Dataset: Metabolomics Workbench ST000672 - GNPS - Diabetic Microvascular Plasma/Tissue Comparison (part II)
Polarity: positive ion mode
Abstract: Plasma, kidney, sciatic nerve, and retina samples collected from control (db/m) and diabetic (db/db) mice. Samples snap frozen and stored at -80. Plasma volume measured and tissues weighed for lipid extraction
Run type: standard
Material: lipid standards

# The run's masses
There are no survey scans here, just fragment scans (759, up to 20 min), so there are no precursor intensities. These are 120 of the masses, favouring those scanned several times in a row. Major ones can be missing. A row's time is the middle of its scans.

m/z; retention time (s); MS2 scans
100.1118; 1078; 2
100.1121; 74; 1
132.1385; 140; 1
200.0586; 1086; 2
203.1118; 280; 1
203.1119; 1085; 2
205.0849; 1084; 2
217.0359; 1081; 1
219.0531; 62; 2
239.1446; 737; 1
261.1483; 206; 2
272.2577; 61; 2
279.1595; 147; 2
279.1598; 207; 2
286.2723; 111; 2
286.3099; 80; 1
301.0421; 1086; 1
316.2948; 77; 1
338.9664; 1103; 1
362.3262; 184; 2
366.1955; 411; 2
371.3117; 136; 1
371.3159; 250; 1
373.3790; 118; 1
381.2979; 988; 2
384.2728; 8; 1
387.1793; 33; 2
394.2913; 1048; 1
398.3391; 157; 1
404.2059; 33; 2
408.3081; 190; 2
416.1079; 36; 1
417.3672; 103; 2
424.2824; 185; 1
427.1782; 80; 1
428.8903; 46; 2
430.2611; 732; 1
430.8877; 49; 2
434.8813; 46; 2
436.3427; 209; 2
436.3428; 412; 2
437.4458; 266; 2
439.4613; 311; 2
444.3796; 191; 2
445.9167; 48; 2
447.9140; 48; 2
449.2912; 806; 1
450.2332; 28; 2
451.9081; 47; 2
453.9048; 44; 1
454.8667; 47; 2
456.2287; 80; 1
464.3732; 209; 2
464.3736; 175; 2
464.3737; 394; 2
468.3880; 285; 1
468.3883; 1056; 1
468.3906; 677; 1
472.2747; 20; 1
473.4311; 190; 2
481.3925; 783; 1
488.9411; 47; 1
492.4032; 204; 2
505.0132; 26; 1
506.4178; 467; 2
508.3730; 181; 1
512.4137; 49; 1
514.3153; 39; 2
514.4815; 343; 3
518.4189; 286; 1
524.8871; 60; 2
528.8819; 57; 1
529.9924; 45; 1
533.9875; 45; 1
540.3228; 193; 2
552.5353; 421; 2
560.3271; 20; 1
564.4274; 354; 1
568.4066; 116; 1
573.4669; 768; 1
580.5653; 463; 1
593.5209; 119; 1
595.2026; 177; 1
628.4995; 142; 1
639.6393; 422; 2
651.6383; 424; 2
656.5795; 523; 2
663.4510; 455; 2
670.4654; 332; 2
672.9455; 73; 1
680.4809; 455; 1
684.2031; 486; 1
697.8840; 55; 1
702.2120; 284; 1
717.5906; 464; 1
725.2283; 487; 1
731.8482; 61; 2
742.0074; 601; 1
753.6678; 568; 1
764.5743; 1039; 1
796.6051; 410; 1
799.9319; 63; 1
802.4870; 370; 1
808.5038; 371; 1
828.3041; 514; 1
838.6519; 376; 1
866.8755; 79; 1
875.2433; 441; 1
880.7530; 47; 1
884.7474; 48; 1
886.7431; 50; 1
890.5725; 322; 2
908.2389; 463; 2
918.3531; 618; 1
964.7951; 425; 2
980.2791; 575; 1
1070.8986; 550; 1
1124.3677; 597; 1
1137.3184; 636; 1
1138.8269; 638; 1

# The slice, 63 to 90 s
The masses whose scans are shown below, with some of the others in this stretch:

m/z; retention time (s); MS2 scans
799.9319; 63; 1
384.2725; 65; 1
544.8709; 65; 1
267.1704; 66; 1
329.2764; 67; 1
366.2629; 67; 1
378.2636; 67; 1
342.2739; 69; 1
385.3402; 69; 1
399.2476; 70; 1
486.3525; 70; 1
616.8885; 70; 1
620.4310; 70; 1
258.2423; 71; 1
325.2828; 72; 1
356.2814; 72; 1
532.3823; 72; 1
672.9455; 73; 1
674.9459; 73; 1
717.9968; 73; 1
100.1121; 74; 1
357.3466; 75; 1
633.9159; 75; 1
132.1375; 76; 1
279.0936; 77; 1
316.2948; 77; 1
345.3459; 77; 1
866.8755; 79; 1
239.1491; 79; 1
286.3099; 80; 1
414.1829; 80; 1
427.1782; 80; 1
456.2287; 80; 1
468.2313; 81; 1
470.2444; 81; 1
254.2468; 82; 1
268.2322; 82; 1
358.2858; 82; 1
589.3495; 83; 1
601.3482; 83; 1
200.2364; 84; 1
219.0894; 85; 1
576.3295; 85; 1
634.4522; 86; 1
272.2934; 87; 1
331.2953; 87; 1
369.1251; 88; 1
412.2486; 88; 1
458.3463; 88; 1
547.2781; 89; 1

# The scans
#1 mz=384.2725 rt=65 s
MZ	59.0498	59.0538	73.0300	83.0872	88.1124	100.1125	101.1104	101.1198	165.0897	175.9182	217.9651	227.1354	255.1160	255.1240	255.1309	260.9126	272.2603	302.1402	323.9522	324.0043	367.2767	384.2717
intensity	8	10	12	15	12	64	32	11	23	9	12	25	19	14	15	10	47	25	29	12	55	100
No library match. No formula scored well. Small ions: 100.1125 C6H14N+, 88.1124 C5H14N+, 83.0872 C6H11+, 73.0300 C3H5O2+, 59.0498 C3H7O+.

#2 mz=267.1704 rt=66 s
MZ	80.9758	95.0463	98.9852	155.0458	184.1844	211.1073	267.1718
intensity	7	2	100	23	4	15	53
[M+H]+ of C12H27O4P, probably Tributyl phosphate, CCCCOP(=O)(OCCCC)OCCCC. Estimated probability 0.78. Class: Organic phosphoric acids and derivatives.
Possible structures for C12H27O4P [M+H]+ (probability):
- Tributyl phosphate, CCCCOP(=O)(OCCCC)OCCCC (0.78)
- Triisobutyl phosphate, CC(C)COP(=O)(OCC(C)C)OCC(C)C (0.06)
- not listed (0.16)

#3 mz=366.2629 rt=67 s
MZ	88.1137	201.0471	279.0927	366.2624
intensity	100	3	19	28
Ion formula probably C21H36NO4+. Estimated probability 0.85.
Possible structures for C21H35NO4 [M+H]+ (probability):
- CCCCCCCCCCCCNC(Cc1ccc(O)c(O)c1)C(=O)O (0.07)
- not listed (0.93)

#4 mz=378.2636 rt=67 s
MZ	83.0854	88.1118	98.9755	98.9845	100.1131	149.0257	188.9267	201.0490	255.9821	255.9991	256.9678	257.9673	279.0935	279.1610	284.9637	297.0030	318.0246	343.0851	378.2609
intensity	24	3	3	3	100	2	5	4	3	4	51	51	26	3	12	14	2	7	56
Likely formula C22H35NO4 ([M+H]+, ion C22H36NO4+).

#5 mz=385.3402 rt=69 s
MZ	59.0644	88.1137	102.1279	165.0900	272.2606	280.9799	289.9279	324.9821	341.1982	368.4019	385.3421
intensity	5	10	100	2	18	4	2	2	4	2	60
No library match. Candidate ion formulas, none certain: C22H45N2O3+, score 0.58. The first would be C22H44N2O3 as [M+H]+. Small ions: 102.1279 C6H16N+, 88.1137 C5H14N+.

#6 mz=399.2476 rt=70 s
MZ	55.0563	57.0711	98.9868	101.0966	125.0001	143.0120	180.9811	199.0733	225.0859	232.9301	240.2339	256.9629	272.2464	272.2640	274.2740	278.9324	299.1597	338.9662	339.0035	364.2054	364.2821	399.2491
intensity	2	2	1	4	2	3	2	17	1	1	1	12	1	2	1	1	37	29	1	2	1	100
Likely Tri(butoxyethyl)phosphate, CCCCOCCOP(=O)(OCCOCCCC)OCCOCCCC or a close isomer (C18H39O7P, [M+H]+). Estimated probability 0.75.
Possible structures for C18H39O7P [M+H]+ (probability):
- Tri(butoxyethyl)phosphate, CCCCOCCOP(=O)(OCCOCCCC)OCCOCCCC (0.45)
- not listed (0.55)

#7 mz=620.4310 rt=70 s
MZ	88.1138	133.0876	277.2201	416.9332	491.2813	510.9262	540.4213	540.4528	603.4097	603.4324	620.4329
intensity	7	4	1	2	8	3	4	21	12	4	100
Composition C32H62NO10+; not identified further. Estimated probability 0.92. Class: Benzene and substituted derivatives. A better scan would help confirm this.

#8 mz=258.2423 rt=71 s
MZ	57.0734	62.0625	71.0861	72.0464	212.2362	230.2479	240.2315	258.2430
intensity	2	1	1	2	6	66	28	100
Composition C15H32NO2+; not identified further. Estimated probability 1.00.

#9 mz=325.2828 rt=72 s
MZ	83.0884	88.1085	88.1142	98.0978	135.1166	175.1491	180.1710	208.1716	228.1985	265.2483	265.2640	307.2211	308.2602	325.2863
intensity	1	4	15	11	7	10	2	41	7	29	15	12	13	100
Ion formula probably C19H37N2O2+. Estimated probability 0.53.

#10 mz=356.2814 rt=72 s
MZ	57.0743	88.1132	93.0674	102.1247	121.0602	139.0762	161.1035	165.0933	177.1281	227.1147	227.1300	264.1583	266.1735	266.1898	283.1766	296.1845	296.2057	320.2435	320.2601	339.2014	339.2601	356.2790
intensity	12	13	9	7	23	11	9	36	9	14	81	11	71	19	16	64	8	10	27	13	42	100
Ion formula probably C20H38NO4+. A better scan would help confirm this.

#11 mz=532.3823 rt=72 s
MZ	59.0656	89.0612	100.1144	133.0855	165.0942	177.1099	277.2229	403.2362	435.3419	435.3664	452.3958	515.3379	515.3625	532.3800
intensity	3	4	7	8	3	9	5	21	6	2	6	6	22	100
Composition C28H54NO8+; not identified further. Estimated probability 0.96. Class: Benzene and substituted derivatives. A better scan would help confirm this.

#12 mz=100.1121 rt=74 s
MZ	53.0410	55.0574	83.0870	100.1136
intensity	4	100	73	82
Composition C6H14N+; not identified further.

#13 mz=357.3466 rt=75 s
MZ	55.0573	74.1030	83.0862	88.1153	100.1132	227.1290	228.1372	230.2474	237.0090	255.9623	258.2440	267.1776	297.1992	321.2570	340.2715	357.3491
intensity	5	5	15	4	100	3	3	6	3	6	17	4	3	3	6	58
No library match. Candidate ion formulas, none certain: C21H45N2O2+, score 0.33. Small ions: 100.1132 C6H14N+, 83.0862 C6H11+.

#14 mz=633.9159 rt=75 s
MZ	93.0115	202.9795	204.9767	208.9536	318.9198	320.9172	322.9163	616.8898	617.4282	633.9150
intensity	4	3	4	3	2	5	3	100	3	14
Likely inorganic or metal-containing ion. Estimated probability 0.80.

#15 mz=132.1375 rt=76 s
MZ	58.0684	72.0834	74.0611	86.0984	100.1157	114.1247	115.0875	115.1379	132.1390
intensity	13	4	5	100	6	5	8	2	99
Composition C7H18NO+; not identified further. A better scan would help confirm this. Much of the strong signal is not assigned to this ion.

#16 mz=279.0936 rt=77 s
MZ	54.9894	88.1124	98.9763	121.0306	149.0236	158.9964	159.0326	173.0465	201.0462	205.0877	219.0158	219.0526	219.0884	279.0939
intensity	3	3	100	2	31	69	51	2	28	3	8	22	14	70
Composition C18H16OP+; not identified further. Much of the strong signal is not assigned to this ion.

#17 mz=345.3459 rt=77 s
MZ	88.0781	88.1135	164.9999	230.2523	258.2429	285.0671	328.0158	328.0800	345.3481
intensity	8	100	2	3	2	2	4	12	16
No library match. Candidate ion formulas, none certain: C20H45N2O2+, score 0.17. Small ions: 88.1135 C5H14N+.

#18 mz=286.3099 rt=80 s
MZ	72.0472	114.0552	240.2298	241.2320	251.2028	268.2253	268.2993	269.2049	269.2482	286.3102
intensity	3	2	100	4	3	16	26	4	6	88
Likely formula C18H39NO ([M+H]+, ion C18H40NO+).

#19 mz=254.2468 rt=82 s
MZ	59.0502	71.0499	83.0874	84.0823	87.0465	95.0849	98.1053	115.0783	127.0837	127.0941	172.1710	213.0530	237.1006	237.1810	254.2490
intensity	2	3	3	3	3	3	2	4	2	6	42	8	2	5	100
Likely formula C16H31NO ([M+H]+, ion C16H32NO+). A better scan would help confirm this. Estimated probability 0.77.
Possible structures for C16H31NO [M+H]+ (probability):
- N-cyclohexyldecanamide, CCCCCCCCCC(=O)NC1CCCCC1 (0.13)
- N-(3-methylcyclopentyl)decanamide, CCCCCCCCCC(=O)NC1CCC(C)C1 (0.06)
- not listed (0.81)

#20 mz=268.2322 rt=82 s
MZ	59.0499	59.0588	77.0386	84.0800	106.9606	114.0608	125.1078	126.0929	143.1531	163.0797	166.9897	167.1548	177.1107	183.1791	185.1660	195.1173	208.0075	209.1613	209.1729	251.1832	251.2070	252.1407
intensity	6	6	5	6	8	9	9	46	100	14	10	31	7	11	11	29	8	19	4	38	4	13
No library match. No formula scored well. Losses from the precursor: C3H9N to 209.1613. Small ions: 143.1531 C8H19N2+, 59.0588 C2H7N2+, 59.0499 C3H7O+.

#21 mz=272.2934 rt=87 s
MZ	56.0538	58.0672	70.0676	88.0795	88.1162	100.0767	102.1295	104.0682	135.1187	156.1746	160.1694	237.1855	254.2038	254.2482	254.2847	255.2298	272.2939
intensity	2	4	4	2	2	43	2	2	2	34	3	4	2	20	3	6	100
Likely formula C17H37NO ([M+H]+, ion C17H38NO+).

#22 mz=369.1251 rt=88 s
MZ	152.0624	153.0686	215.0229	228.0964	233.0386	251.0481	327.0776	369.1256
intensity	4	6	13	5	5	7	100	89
Tentatively diphenyl (4-propan-2-ylphenyl) phosphate, CC(C)c1ccc(OP(=O)(Oc2ccccc2)Oc2ccccc2)cc1 or a related isomer (C21H21O4P, [M+H]+). Estimated probability 0.51. Class: Organic phosphoric acids and derivatives.

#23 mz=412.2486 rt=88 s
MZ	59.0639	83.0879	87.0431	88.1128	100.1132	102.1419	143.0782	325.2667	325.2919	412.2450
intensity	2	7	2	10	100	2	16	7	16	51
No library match. No formula scored well. Small ions: 100.1132 C6H14N+, 88.1128 C5H14N+.

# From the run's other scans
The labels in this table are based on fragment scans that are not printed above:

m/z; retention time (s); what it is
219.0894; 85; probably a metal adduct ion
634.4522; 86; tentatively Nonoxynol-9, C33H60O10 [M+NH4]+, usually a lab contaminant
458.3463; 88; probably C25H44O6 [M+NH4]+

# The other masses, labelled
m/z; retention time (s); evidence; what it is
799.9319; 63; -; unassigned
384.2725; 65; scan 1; unassigned
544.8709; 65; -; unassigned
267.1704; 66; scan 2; likely Tributyl phosphate, C12H27O4P [M+H]+, usually a lab contaminant
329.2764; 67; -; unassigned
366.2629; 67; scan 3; tentatively C21H36NO4+
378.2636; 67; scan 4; probably C22H35NO4 [M+H]+
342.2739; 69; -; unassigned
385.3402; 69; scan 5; unassigned
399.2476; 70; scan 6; likely Tri(butoxyethyl)phosphate or an isomer, C18H39O7P [M+H]+, usually a lab contaminant
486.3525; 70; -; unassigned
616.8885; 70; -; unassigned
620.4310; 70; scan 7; probably C32H62NO10+
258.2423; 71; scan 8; C15H32NO2+
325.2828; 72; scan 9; tentatively C19H37N2O2+
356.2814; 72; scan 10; tentatively C20H38NO4+
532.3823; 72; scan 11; probably C28H54NO8+
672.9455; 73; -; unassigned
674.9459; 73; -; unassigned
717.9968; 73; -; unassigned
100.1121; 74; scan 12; probably C6H14N+
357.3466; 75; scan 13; unassigned
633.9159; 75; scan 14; probably an inorganic or metal-containing ion
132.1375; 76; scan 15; probably C7H18NO+ (the spectrum may be mixed)
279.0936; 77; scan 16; probably C18H16OP+ (the spectrum may be mixed)
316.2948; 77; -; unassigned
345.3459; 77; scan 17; unassigned
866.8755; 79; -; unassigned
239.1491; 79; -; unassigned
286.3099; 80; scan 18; probably C18H39NO [M+H]+
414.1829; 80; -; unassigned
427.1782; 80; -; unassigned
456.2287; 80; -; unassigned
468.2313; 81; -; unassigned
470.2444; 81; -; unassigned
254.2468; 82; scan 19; probably C16H31NO [M+H]+
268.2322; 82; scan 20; unassigned
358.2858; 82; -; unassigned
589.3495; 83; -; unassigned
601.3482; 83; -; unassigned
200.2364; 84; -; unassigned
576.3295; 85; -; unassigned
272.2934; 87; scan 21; probably C17H37NO [M+H]+
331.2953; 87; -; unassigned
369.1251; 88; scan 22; tentatively diphenyl (4-propan-2-ylphenyl) phosphate or an isomer, C21H21O4P [M+H]+, usually a lab contaminant
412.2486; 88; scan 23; unassigned
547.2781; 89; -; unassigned